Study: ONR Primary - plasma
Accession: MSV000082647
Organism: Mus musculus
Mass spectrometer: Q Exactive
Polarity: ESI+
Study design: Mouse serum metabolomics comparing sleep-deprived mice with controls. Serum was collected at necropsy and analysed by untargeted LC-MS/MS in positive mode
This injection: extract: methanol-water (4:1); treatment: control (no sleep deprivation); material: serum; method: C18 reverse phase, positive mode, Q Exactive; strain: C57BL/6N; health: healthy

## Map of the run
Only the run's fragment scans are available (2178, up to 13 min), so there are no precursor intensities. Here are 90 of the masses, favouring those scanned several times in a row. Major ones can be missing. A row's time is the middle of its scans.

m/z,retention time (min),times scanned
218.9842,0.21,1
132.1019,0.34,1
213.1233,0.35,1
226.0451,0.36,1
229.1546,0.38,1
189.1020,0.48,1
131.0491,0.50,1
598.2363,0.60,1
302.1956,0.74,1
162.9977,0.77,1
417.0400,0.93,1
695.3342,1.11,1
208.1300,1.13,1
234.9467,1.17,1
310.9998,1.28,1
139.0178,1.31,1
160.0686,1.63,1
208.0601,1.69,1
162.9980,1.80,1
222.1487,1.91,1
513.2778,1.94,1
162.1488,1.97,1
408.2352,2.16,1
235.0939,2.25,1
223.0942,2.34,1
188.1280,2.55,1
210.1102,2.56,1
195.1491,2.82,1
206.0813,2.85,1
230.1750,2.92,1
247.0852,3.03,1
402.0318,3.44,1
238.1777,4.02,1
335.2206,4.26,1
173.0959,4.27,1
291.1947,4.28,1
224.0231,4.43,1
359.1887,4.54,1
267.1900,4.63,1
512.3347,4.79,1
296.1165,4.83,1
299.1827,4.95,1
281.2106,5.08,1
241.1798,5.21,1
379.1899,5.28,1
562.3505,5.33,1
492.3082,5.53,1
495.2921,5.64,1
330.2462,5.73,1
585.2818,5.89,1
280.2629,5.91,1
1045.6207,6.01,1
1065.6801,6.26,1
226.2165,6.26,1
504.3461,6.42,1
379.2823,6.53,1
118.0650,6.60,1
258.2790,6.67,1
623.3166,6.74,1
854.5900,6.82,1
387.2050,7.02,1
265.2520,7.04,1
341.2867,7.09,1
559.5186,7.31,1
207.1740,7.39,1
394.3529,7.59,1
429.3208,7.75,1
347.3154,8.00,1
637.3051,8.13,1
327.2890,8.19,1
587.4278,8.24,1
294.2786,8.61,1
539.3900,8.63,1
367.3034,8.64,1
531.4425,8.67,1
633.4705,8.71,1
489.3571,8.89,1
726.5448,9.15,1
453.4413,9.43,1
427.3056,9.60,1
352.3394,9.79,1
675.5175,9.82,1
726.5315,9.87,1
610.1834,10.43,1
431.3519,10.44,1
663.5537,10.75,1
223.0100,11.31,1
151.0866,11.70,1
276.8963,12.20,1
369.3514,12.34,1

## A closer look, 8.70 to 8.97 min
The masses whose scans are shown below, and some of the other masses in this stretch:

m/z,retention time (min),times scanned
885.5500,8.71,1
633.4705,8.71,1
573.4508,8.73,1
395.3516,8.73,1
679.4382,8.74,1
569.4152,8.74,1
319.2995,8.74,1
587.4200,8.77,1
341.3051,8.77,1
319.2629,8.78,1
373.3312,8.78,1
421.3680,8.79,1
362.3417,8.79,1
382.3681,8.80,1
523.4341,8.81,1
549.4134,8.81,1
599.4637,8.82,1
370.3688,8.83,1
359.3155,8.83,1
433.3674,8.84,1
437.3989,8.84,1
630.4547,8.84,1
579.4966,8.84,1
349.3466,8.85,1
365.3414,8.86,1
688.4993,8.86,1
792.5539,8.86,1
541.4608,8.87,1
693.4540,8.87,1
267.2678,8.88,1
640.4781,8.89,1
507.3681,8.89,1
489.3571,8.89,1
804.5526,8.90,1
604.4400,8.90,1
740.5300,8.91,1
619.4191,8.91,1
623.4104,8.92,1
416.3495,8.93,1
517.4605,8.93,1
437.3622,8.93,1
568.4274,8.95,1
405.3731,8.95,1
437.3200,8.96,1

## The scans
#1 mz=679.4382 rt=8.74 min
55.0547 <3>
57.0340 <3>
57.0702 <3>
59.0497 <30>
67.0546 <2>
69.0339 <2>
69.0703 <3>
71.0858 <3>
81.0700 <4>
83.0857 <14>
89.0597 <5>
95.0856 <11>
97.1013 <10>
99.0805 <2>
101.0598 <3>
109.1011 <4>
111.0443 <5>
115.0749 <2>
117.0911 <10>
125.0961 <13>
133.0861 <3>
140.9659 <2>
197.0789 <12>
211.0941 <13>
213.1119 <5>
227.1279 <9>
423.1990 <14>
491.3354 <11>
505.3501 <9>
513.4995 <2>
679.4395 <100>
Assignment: Tentative composition C36H64NaO10+.
Annotated peaks:
  55.0547 = C4H7+
  57.0340 = C3H5O+
  57.0702 = C4H9+
  59.0497 = C3H7O+
  67.0546 = C5H7+
  69.0339 = C4H5O+
  69.0703 = C5H9+
  71.0858 = C5H11+
  81.0700 = C6H9+
  83.0857 = C6H11+
  95.0856 = C7H11+
  97.1013 = C7H13+
  99.0805 = C6H11O+
  101.0598 = C5H9O2+
  109.1011 = C8H13+
  111.0443 = C6H7O2+
  115.0749 = C6H11O2+
  117.0911 = C6H13O2+
  125.0961 = C8H13O+
  197.0789 = C8H14NaO4+
  211.0941 = C9H16NaO4+
  213.1119 = C11H17O4+
  227.1279 = C12H19O4+
  423.1990 = C20H32NaO8+
  679.4395 = C36H64NaO10+ (precursor)

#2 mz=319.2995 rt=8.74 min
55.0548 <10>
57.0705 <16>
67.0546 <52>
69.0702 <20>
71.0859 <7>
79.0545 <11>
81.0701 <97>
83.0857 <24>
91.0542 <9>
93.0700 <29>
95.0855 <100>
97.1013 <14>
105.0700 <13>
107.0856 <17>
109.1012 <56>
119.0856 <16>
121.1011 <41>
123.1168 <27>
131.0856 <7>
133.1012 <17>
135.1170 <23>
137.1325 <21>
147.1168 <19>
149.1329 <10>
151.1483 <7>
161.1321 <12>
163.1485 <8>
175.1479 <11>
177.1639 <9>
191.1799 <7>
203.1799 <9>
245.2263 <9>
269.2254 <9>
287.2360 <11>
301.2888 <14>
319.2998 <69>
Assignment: Ion C22H39O+, likely [M+H-H2O]+ of C22H40O2; structure open. Estimated probability 0.83. Class: Fatty Acyls.
Annotated peaks:
  55.0548 = C4H7+
  57.0705 = C4H9+
  67.0546 = C5H7+
  69.0702 = C5H9+
  71.0859 = C5H11+
  79.0545 = C6H7+
  81.0701 = C6H9+
  83.0857 = C6H11+
  91.0542 = C7H7+
  93.0700 = C7H9+
  95.0855 = C7H11+
  97.1013 = C7H13+
  105.0700 = C8H9+
  107.0856 = C8H11+
  109.1012 = C8H13+
  119.0856 = C9H11+
  121.1011 = C9H13+
  123.1168 = C9H15+
  131.0856 = C10H11+
  133.1012 = C10H13+
  135.1170 = C10H15+
  137.1325 = C10H17+
  147.1168 = C11H15+
  149.1329 = C11H17+
  151.1483 = C11H19+
  161.1321 = C12H17+
  163.1485 = C12H19+
  175.1479 = C13H19+
  177.1639 = C13H21+
  191.1799 = C14H23+
  203.1799 = C15H23+
  245.2263 = C18H29+ loss of C4H10O
  301.2888 = C22H37+ loss of H2O
  319.2998 = C22H39O+ (precursor)

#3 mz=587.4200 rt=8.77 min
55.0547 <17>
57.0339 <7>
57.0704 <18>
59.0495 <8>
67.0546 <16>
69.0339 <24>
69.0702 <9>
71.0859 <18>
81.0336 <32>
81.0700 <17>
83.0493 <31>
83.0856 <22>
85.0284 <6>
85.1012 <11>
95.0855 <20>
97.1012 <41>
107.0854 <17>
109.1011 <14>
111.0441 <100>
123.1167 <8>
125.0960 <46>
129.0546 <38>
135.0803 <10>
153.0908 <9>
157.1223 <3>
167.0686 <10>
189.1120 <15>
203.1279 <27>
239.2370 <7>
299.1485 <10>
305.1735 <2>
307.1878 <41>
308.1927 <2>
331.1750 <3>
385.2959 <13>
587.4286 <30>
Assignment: Small ions: 135.0803 C9H11O+, 129.0546 C6H9O3+, 125.0960 C8H13O+, 123.1167 C9H15+, 111.0441 C6H7O2+, 109.1011 C8H13+, 107.0854 C8H11+, 97.1012 C7H13+, 95.0855 C7H11+, 85.1012 C6H13+, 85.0284 C4H5O2+, 83.0856 C6H11+, 83.0493 C5H7O+, 81.0700 C6H9+, 81.0336 C5H5O+, 71.0859 C5H11+, 69.0702 C5H9+, 69.0339 C4H5O+, 67.0546 C5H7+, 59.0495 C3H7O+, 57.0704 C4H9+, 57.0339 C3H5O+, 55.0547 C4H7+.

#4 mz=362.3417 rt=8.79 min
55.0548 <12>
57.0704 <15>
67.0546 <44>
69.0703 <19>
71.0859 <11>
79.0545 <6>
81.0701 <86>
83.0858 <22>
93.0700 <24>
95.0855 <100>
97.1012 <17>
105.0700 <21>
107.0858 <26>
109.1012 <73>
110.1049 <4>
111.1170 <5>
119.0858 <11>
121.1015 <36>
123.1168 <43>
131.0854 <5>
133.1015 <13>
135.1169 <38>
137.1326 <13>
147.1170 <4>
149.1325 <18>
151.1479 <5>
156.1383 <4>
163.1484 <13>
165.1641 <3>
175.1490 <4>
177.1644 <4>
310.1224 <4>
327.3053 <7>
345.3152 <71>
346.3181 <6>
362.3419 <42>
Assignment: Ion formula C24H44NO+; adduct and structure open. Estimated probability 0.98.
Annotated peaks:
  55.0548 = C4H7+
  57.0704 = C4H9+
  67.0546 = C5H7+
  69.0703 = C5H9+
  71.0859 = C5H11+
  79.0545 = C6H7+
  81.0701 = C6H9+
  83.0858 = C6H11+
  93.0700 = C7H9+
  95.0855 = C7H11+
  97.1012 = C7H13+
  105.0700 = C8H9+
  107.0858 = C8H11+
  109.1012 = C8H13+
  111.1170 = C8H15+
  119.0858 = C9H11+
  121.1015 = C9H13+
  123.1168 = C9H15+
  131.0854 = C10H11+
  133.1015 = C10H13+
  135.1169 = C10H15+
  137.1326 = C10H17+
  147.1170 = C11H15+
  149.1325 = C11H17+
  151.1479 = C11H19+
  163.1484 = C12H19+
  177.1644 = C13H21+
  327.3053 = C24H39+ loss of H2O + NH3
  345.3152 = C24H41O+ loss of NH3
  362.3419 = C24H44NO+ (precursor)

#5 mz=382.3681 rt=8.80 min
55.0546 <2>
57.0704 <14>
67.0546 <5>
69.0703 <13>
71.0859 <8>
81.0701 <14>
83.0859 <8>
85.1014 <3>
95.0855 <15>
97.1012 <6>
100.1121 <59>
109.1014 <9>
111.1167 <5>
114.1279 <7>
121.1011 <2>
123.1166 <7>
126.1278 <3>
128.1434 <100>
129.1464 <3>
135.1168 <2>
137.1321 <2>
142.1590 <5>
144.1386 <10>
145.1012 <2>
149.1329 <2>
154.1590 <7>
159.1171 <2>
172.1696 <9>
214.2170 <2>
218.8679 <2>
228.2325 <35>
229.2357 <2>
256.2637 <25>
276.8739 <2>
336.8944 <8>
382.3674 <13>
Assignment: Tentative composition C24H48NO2+. Estimated probability 0.80.
Annotated peaks:
  57.0704 = C4H9+
  67.0546 = C5H7+
  69.0703 = C5H9+
  71.0859 = C5H11+
  81.0701 = C6H9+
  83.0859 = C6H11+
  95.0855 = C7H11+
  97.1012 = C7H13+
  100.1121 = C6H14N+
  109.1014 = C8H13+
  111.1167 = C8H15+
  114.1279 = C7H16N+
  123.1166 = C9H15+
  128.1434 = C8H18N+
  142.1590 = C9H20N+
  144.1386 = C8H18NO+
  154.1590 = C10H20N+
  172.1696 = C10H22NO+
  228.2325 = C14H30NO+
  256.2637 = C16H34NO+
  382.3674 = C24H48NO2+ (precursor)

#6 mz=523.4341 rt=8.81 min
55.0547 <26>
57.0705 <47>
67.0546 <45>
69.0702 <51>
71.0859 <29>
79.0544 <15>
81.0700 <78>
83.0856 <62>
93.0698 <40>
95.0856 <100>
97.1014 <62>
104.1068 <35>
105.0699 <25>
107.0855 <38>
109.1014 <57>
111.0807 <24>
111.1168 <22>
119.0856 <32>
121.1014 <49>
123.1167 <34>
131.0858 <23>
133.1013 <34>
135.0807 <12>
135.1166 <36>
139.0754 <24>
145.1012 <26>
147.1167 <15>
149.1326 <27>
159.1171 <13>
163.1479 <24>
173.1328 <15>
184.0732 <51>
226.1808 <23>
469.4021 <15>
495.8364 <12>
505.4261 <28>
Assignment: Neutral losses: 3 H2O to 469.4021. Small ions: 173.1328 C13H17+, 163.1479 C12H19+, 159.1171 C12H15+, 149.1326 C11H17+, 147.1167 C11H15+, 145.1012 C11H13+, 135.1166 C10H15+, 135.0807 C9H11O+, 133.1013 C10H13+, 131.0858 C10H11+, 123.1167 C9H15+, 121.1014 C9H13+, 119.0856 C9H11+, 111.1168 C8H15+, 111.0807 C7H11O+, 109.1014 C8H13+, 107.0855 C8H11+, 105.0699 C8H9+, 104.1068 C5H14NO+, 97.1014 C7H13+, 95.0856 C7H11+, 93.0698 C7H9+, 83.0856 C6H11+, 81.0700 C6H9+, 79.0544 C6H7+, 71.0859 C5H11+, 69.0702 C5H9+, 67.0546 C5H7+, 57.0705 C4H9+, 55.0547 C4H7+. Often a marker: 104.1068 (choline); isomers are possible.

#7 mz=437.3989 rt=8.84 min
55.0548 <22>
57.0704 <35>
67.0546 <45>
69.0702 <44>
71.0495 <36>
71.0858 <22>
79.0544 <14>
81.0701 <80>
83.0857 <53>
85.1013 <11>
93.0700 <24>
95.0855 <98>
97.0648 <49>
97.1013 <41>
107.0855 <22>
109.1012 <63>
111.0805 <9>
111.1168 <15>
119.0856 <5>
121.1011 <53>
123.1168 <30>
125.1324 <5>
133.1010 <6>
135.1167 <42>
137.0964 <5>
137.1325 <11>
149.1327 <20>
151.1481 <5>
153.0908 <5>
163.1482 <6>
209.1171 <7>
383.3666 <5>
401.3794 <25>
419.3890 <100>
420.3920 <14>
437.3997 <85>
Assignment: Ion formula C28H53O3+; adduct and structure open. Estimated probability 0.97. Class: Fatty Acyls.
Annotated peaks:
  55.0548 = C4H7+
  57.0704 = C4H9+
  67.0546 = C5H7+
  69.0702 = C5H9+
  71.0495 = C4H7O+
  71.0858 = C5H11+
  79.0544 = C6H7+
  81.0701 = C6H9+
  83.0857 = C6H11+
  85.1013 = C6H13+
  93.0700 = C7H9+
  95.0855 = C7H11+
  97.0648 = C6H9O+
  97.1013 = C7H13+
  107.0855 = C8H11+
  109.1012 = C8H13+
  111.0805 = C7H11O+
  111.1168 = C8H15+
  119.0856 = C9H11+
  121.1011 = C9H13+
  123.1168 = C9H15+
  125.1324 = C9H17+
  133.1010 = C10H13+
  135.1167 = C10H15+
  137.0964 = C9H13O+
  137.1325 = C10H17+
  149.1327 = C11H17+
  151.1481 = C11H19+
  153.0908 = C9H13O2+
  163.1482 = C12H19+
  383.3666 = C28H47+ loss of 3 H2O
  401.3794 = C28H49O+ loss of 2 H2O
  419.3890 = C28H51O2+ loss of H2O
  437.3997 = C28H53O3+ (precursor)

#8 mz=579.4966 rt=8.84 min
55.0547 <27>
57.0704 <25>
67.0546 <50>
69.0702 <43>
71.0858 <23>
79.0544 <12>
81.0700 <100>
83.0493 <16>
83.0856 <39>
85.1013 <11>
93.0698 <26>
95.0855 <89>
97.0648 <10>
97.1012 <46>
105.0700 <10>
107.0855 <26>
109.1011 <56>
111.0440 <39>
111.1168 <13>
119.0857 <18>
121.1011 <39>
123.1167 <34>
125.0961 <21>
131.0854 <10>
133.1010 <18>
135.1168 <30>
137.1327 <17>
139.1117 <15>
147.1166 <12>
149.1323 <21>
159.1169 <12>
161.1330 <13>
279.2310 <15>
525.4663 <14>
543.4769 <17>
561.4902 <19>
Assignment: Ion formula C36H67O5+; adduct and structure open. Estimated probability 0.96.
Annotated peaks:
  55.0547 = C4H7+
  57.0704 = C4H9+
  67.0546 = C5H7+
  69.0702 = C5H9+
  71.0858 = C5H11+
  79.0544 = C6H7+
  81.0700 = C6H9+
  83.0493 = C5H7O+
  83.0856 = C6H11+
  85.1013 = C6H13+
  93.0698 = C7H9+
  95.0855 = C7H11+
  97.0648 = C6H9O+
  97.1012 = C7H13+
  105.0700 = C8H9+
  107.0855 = C8H11+
  109.1011 = C8H13+
  111.0440 = C6H7O2+
  111.1168 = C8H15+
  119.0857 = C9H11+
  121.1011 = C9H13+
  123.1167 = C9H15+
  125.0961 = C8H13O+
  131.0854 = C10H11+
  133.1010 = C10H13+
  135.1168 = C10H15+
  137.1327 = C10H17+
  139.1117 = C9H15O+
  147.1166 = C11H15+
  149.1323 = C11H17+
  159.1169 = C12H15+
  161.1330 = C12H17+
  279.2310 = C18H31O2+
  525.4663 = C36H61O2+ loss of 3 H2O
  543.4769 = C36H63O3+ loss of 2 H2O
  561.4902 = C36H65O4+ loss of H2O

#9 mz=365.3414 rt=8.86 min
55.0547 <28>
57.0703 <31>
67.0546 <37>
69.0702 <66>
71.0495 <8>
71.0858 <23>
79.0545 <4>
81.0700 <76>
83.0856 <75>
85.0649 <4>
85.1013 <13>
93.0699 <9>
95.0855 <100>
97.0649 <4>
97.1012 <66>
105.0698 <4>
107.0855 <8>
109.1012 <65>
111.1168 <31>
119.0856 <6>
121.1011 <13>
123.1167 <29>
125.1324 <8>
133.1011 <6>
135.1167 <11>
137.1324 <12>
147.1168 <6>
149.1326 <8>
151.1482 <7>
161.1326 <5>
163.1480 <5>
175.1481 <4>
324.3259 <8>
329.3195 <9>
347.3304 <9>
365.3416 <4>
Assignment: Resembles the [M+H]+ spectrum of FA 22:1 (m/z 339.3258); the precursor differs by +C2H2. So [M+H]+ of C24H44O2. Probably C2H2 more (two carbons and a double bond); the site is not known. Treat the relationship as a lead only.
Annotated peaks:
  55.0547 = C4H7+
  57.0703 = C4H9+
  67.0546 = C5H7+
  69.0702 = C5H9+
  71.0495 = C4H7O+
  71.0858 = C5H11+
  79.0545 = C6H7+
  81.0700 = C6H9+
  83.0856 = C6H11+
  85.0649 = C5H9O+
  85.1013 = C6H13+
  93.0699 = C7H9+
  95.0855 = C7H11+
  97.0649 = C6H9O+
  97.1012 = C7H13+
  105.0698 = C8H9+
  107.0855 = C8H11+
  109.1012 = C8H13+
  111.1168 = C8H15+
  119.0856 = C9H11+
  121.1011 = C9H13+
  123.1167 = C9H15+
  125.1324 = C9H17+
  133.1011 = C10H13+
  135.1167 = C10H15+
  137.1324 = C10H17+
  147.1168 = C11H15+
  149.1326 = C11H17+
  151.1482 = C11H19+
  161.1326 = C12H17+
  163.1480 = C12H19+
  175.1481 = C13H19+
  329.3195 = C24H41+ loss of 2 H2O
  347.3304 = C24H43O+ loss of H2O
  365.3416 = C24H45O2+ (precursor)

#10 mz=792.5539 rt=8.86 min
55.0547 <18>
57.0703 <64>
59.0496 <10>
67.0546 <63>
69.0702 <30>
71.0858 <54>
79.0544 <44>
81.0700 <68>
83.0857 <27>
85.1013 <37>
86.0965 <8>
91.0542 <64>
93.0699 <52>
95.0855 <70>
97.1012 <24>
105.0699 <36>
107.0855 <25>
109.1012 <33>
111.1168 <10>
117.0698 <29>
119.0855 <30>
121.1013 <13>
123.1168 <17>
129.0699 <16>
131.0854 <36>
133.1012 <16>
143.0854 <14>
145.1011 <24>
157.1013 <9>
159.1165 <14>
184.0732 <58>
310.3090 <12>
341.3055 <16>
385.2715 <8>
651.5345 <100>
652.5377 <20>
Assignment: Ion formula C45H79NO8P+; adduct and structure open. Estimated probability 1.00. Class: Glycerophospholipids.
Annotated peaks:
  55.0547 = C4H7+
  57.0703 = C4H9+
  59.0496 = C3H7O+
  67.0546 = C5H7+
  69.0702 = C5H9+
  71.0858 = C5H11+
  79.0544 = C6H7+
  81.0700 = C6H9+
  83.0857 = C6H11+
  85.1013 = C6H13+
  86.0965 = C5H12N+
  91.0542 = C7H7+
  93.0699 = C7H9+
  95.0855 = C7H11+
  97.1012 = C7H13+
  105.0699 = C8H9+
  107.0855 = C8H11+
  109.1012 = C8H13+
  111.1168 = C8H15+
  117.0698 = C9H9+
  119.0855 = C9H11+
  121.1013 = C9H13+
  123.1168 = C9H15+
  129.0699 = C10H9+
  131.0854 = C10H11+
  133.1012 = C10H13+
  143.0854 = C11H11+
  145.1011 = C11H13+
  157.1013 = C12H13+
  159.1165 = C12H15+
  184.0732 = C5H15NO4P+
  310.3090 = C20H40NO+
  341.3055 = C21H41O3+
  385.2715 = C18H42O6P+
  651.5345 = C43H71O4+

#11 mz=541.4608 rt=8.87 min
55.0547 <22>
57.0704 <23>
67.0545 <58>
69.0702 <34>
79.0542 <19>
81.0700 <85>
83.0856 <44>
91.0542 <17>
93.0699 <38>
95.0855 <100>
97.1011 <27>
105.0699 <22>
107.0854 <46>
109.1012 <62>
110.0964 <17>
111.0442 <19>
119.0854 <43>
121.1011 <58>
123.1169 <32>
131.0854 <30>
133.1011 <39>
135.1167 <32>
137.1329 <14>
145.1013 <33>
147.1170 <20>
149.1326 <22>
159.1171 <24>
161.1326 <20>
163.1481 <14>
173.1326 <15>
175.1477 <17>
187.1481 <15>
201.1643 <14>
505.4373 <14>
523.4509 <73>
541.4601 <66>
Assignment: Ion formula C36H61O3+; adduct and structure open. Estimated probability 0.99.
Annotated peaks:
  55.0547 = C4H7+
  57.0704 = C4H9+
  67.0545 = C5H7+
  69.0702 = C5H9+
  79.0542 = C6H7+
  81.0700 = C6H9+
  83.0856 = C6H11+
  91.0542 = C7H7+
  93.0699 = C7H9+
  95.0855 = C7H11+
  97.1011 = C7H13+
  105.0699 = C8H9+
  107.0854 = C8H11+
  109.1012 = C8H13+
  111.0442 = C6H7O2+
  119.0854 = C9H11+
  121.1011 = C9H13+
  123.1169 = C9H15+
  131.0854 = C10H11+
  133.1011 = C10H13+
  135.1167 = C10H15+
  137.1329 = C10H17+
  145.1013 = C11H13+
  147.1170 = C11H15+
  149.1326 = C11H17+
  159.1171 = C12H15+
  161.1326 = C12H17+
  163.1481 = C12H19+
  173.1326 = C13H17+
  175.1477 = C13H19+
  187.1481 = C14H19+
  201.1643 = C15H21+
  523.4509 = C36H59O2+ loss of H2O
  541.4601 = C36H61O3+ (precursor)

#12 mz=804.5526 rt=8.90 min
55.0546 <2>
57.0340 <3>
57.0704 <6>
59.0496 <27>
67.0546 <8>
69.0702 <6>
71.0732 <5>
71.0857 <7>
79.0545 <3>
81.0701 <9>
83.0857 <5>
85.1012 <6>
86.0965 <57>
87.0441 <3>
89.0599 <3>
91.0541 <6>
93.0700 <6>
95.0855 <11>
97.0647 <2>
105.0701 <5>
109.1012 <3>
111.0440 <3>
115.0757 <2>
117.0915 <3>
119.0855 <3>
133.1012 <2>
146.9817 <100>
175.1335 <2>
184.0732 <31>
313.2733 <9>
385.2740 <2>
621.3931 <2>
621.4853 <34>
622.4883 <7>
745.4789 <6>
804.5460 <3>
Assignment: Ion C44H80NNaO8P+, likely [M+Na]+ of C44H80NO8P; structure open. Estimated probability 0.73. Class: Glycerophospholipids.
Annotated peaks:
  57.0704 = C4H9+
  59.0496 = C3H7O+
  67.0546 = C5H7+
  69.0702 = C5H9+
  71.0857 = C5H11+
  81.0701 = C6H9+
  83.0857 = C6H11+
  85.1012 = C6H13+
  86.0965 = C5H12N+
  91.0541 = C7H7+
  93.0700 = C7H9+
  95.0855 = C7H11+
  105.0701 = C8H9+
  146.9817 = C2H5NaO4P+
  313.2733 = C19H37O3+
  745.4789 = C41H71NaO8P+ loss of C3H9N
  804.5460 = C44H80NNaO8P+ (precursor)

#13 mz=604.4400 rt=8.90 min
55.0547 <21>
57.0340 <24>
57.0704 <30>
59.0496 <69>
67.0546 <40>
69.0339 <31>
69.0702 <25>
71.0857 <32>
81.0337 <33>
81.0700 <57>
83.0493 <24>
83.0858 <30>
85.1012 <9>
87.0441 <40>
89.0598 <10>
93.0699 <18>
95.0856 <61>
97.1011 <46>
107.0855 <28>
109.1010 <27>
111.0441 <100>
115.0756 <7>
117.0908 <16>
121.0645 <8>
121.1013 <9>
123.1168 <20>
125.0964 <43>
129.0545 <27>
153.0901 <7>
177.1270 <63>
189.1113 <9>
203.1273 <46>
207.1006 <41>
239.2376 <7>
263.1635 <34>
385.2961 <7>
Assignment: Tentative composition C32H62NO9+. This scan alone may not settle the call. Estimated probability 0.71.
Annotated peaks:
  55.0547 = C4H7+
  57.0340 = C3H5O+
  57.0704 = C4H9+
  59.0496 = C3H7O+
  67.0546 = C5H7+
  69.0339 = C4H5O+
  69.0702 = C5H9+
  71.0857 = C5H11+
  81.0337 = C5H5O+
  81.0700 = C6H9+
  83.0493 = C5H7O+
  83.0858 = C6H11+
  85.1012 = C6H13+
  87.0441 = C4H7O2+
  93.0699 = C7H9+
  95.0856 = C7H11+
  97.1011 = C7H13+
  107.0855 = C8H11+
  109.1010 = C8H13+
  111.0441 = C6H7O2+
  115.0756 = C6H11O2+
  117.0908 = C6H13O2+
  121.0645 = C8H9O+
  121.1013 = C9H13+
  123.1168 = C9H15+
  125.0964 = C8H13O+
  129.0545 = C6H9O3+
  153.0901 = C9H13O2+
  177.1270 = C12H17O+
  189.1113 = C9H17O4+
  203.1273 = C10H19O4+
  207.1006 = C12H15O3+
  239.2376 = C16H31O+
  263.1635 = C16H23O3+
  385.2961 = C22H41O5+

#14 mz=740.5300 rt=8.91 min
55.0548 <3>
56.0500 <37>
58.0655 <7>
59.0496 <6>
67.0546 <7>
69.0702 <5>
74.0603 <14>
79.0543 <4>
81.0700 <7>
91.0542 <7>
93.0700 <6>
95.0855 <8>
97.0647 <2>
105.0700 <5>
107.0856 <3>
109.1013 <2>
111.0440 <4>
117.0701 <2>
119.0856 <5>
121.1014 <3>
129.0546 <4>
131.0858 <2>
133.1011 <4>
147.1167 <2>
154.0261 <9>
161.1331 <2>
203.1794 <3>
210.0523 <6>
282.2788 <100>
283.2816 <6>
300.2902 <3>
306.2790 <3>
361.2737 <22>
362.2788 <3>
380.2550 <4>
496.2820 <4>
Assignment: Formula candidates: C41H74NO10+ 0.65. Under C41H74NO10+: assigned product ions: 361.2737 C23H37O3+, 282.2788 C18H36NO+, 133.1011 C10H13+, 119.0856 C9H11+, 111.0440 C6H7O2+, 105.0700 C8H9+, 95.0855 C7H11+, 93.0700 C7H9+, 91.0542 C7H7+, 81.0700 C6H9+, 74.0603 C3H8NO+, 69.0702 C5H9+, 67.0546 C5H7+, 59.0496 C3H7O+, 58.0655 C3H8N+, 56.0500 C3H6N+.

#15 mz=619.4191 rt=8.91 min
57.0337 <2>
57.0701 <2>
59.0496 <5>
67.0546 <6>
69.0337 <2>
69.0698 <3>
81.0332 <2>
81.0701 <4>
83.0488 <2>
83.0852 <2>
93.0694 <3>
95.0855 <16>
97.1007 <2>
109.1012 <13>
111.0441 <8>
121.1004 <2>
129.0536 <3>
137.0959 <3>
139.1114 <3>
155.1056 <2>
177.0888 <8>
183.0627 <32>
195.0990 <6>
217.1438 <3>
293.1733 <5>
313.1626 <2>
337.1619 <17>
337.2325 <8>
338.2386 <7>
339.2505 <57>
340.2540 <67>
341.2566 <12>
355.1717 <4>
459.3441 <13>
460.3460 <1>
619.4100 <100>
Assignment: Small ions: 111.0441 C6H7O2+, 109.1012 C8H13+, 95.0855 C7H11+, 81.0701 C6H9+, 67.0546 C5H7+, 59.0496 C3H7O+.

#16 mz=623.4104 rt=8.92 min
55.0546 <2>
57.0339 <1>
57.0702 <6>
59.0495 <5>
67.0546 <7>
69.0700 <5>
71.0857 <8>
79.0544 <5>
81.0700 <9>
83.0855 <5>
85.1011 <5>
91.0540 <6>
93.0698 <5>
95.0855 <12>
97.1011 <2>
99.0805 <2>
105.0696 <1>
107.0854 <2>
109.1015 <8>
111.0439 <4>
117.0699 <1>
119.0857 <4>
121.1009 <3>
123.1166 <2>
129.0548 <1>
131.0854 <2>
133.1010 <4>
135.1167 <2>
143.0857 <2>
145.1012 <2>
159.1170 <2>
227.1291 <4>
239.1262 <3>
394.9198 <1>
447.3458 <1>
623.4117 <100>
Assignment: Small ions: 159.1170 C12H15+, 145.1012 C11H13+, 143.0857 C11H11+, 135.1167 C10H15+, 133.1010 C10H13+, 131.0854 C10H11+, 129.0548 C6H9O3+, 123.1166 C9H15+, 121.1009 C9H13+, 119.0857 C9H11+, 117.0699 C9H9+, 111.0439 C6H7O2+, 109.1015 C8H13+, 107.0854 C8H11+, 105.0696 C8H9+, 99.0805 C6H11O+, 97.1011 C7H13+, 95.0855 C7H11+, 93.0698 C7H9+, 91.0540 C7H7+, 85.1011 C6H13+, 83.0855 C6H11+, 81.0700 C6H9+, 79.0544 C6H7+, 71.0857 C5H11+, 69.0700 C5H9+, 67.0546 C5H7+, 59.0495 C3H7O+, 57.0702 C4H9+, 57.0339 C3H5O+, 55.0546 C4H7+. Often a marker: 91.0540 (benzyl or tropylium); isomers are possible. Formula candidates: C42H55O4+ 0.26.

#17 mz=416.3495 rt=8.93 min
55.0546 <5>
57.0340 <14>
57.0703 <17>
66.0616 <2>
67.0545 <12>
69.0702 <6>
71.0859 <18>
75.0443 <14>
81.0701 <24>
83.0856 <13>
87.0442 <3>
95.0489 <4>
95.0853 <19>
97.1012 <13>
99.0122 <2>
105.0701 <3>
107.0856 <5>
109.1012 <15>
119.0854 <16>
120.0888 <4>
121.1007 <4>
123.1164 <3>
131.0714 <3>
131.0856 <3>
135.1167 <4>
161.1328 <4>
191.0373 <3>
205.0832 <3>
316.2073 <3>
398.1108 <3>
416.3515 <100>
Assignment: Small ions: 161.1328 C12H17+, 135.1167 C10H15+, 131.0856 C10H11+, 123.1164 C9H15+, 121.1007 C9H13+, 119.0854 C9H11+, 109.1012 C8H13+, 107.0856 C8H11+, 105.0701 C8H9+, 97.1012 C7H13+, 95.0853 C7H11+, 87.0442 C4H7O2+, 83.0856 C6H11+, 81.0701 C6H9+, 75.0443 C3H7O2+, 71.0859 C5H11+, 69.0702 C5H9+, 67.0545 C5H7+, 57.0703 C4H9+, 57.0340 C3H5O+, 55.0546 C4H7+.

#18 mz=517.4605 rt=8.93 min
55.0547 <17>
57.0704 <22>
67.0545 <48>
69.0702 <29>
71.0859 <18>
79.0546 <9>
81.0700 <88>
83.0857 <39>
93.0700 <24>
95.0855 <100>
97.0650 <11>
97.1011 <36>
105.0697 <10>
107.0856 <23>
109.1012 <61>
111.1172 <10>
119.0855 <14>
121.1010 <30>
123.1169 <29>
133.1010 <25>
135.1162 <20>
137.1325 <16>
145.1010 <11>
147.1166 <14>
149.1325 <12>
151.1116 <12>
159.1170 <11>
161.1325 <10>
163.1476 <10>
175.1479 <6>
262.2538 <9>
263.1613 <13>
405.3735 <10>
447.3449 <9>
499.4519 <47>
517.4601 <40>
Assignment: Tentative composition C34H61O3+. Estimated probability 0.54.
Possible structures for C34H62O4 [M+H-H2O]+ (probability):
  16-[(9Z,12Z)-octadeca-9,12-dienoyl]oxyhexadecanoic acid, CCCCCC=CCC=CCCCCCCCC(=O)OCCCCCCCCCCCCCCCC(=O)O: 0.26
  CCCCCCC=CCCCCCCCC(=O)OC(CC=CCCCCCCCC(=O)O)CCCCCC: 0.04
  3-[(9Z,12Z)-octadeca-9,12-dienoyl]oxyhexadecanoic acid, CCCCCC=CCC=CCCCCCCCC(=O)OC(CCCCCCCCCCCCC)CC(=O)O: 0.04
  something else: 0.66
Annotated peaks:
  55.0547 = C4H7+
  57.0704 = C4H9+
  67.0545 = C5H7+
  69.0702 = C5H9+
  71.0859 = C5H11+
  79.0546 = C6H7+
  81.0700 = C6H9+
  83.0857 = C6H11+
  93.0700 = C7H9+
  95.0855 = C7H11+
  97.0650 = C6H9O+
  97.1011 = C7H13+
  105.0697 = C8H9+
  107.0856 = C8H11+
  109.1012 = C8H13+
  111.1172 = C8H15+
  119.0855 = C9H11+
  121.1010 = C9H13+
  123.1169 = C9H15+
  133.1010 = C10H13+
  135.1162 = C10H15+
  137.1325 = C10H17+
  145.1010 = C11H13+
  147.1166 = C11H15+
  149.1325 = C11H17+
  151.1116 = C10H15O+
  159.1170 = C12H15+
  161.1325 = C12H17+
  163.1476 = C12H19+
  175.1479 = C13H19+
  405.3735 = C27H49O2+
  499.4519 = C34H59O2+ loss of H2O
  517.4601 = C34H61O3+ (precursor)

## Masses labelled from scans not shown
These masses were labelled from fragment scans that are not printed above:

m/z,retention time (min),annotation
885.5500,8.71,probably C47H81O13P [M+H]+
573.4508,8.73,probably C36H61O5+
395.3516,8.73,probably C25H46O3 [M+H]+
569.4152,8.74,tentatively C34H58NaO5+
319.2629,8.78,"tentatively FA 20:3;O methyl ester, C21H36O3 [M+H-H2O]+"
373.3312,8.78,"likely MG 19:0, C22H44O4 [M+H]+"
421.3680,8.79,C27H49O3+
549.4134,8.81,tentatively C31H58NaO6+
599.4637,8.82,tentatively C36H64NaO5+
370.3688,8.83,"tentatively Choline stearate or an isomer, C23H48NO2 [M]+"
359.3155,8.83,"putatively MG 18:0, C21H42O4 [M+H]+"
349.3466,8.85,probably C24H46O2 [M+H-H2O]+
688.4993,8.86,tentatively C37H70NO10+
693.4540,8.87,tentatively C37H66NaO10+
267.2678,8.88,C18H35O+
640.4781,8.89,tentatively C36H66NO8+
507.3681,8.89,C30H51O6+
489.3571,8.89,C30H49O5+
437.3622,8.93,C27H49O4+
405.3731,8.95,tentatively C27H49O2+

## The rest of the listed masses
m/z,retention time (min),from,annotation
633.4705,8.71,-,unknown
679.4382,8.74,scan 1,tentatively C36H64NaO10+
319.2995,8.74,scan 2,probably C22H40O2 [M+H-H2O]+
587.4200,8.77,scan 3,unknown
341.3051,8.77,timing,probably [M+H-H2O]+ of the molecule that gives 359.3155 (putatively MG 18:0)
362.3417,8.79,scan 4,C24H44NO+
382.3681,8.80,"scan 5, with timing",probably [M+NH4]+ of the molecule that gives 365.3414 (C24H44O2)
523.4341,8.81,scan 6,unknown
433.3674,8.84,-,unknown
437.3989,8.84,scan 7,C28H53O3+
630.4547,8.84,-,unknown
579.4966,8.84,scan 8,C36H67O5+
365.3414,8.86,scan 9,probably C24H44O2 [M+H]+
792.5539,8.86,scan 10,C45H79NO8P+
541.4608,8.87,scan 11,C36H61O3+
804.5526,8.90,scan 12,probably C44H80NO8P [M+Na]+
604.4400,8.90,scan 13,tentatively C32H62NO9+
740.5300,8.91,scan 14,unknown
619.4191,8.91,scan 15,unknown
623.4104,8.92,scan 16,unknown
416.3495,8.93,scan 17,unknown
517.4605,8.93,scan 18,tentatively C34H61O3+
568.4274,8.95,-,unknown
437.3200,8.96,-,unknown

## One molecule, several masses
- At 8.83 min, 2 masses probably come from one molecule, putatively MG 18:0 (C21H42O4): 359.3155 [M+H]+ and 341.3051 [M+H-H2O]+.
- At 8.86 min, 2 masses probably come from one molecule, C24H44O2: 365.3414 [M+H]+ and 382.3681 [M+NH4]+.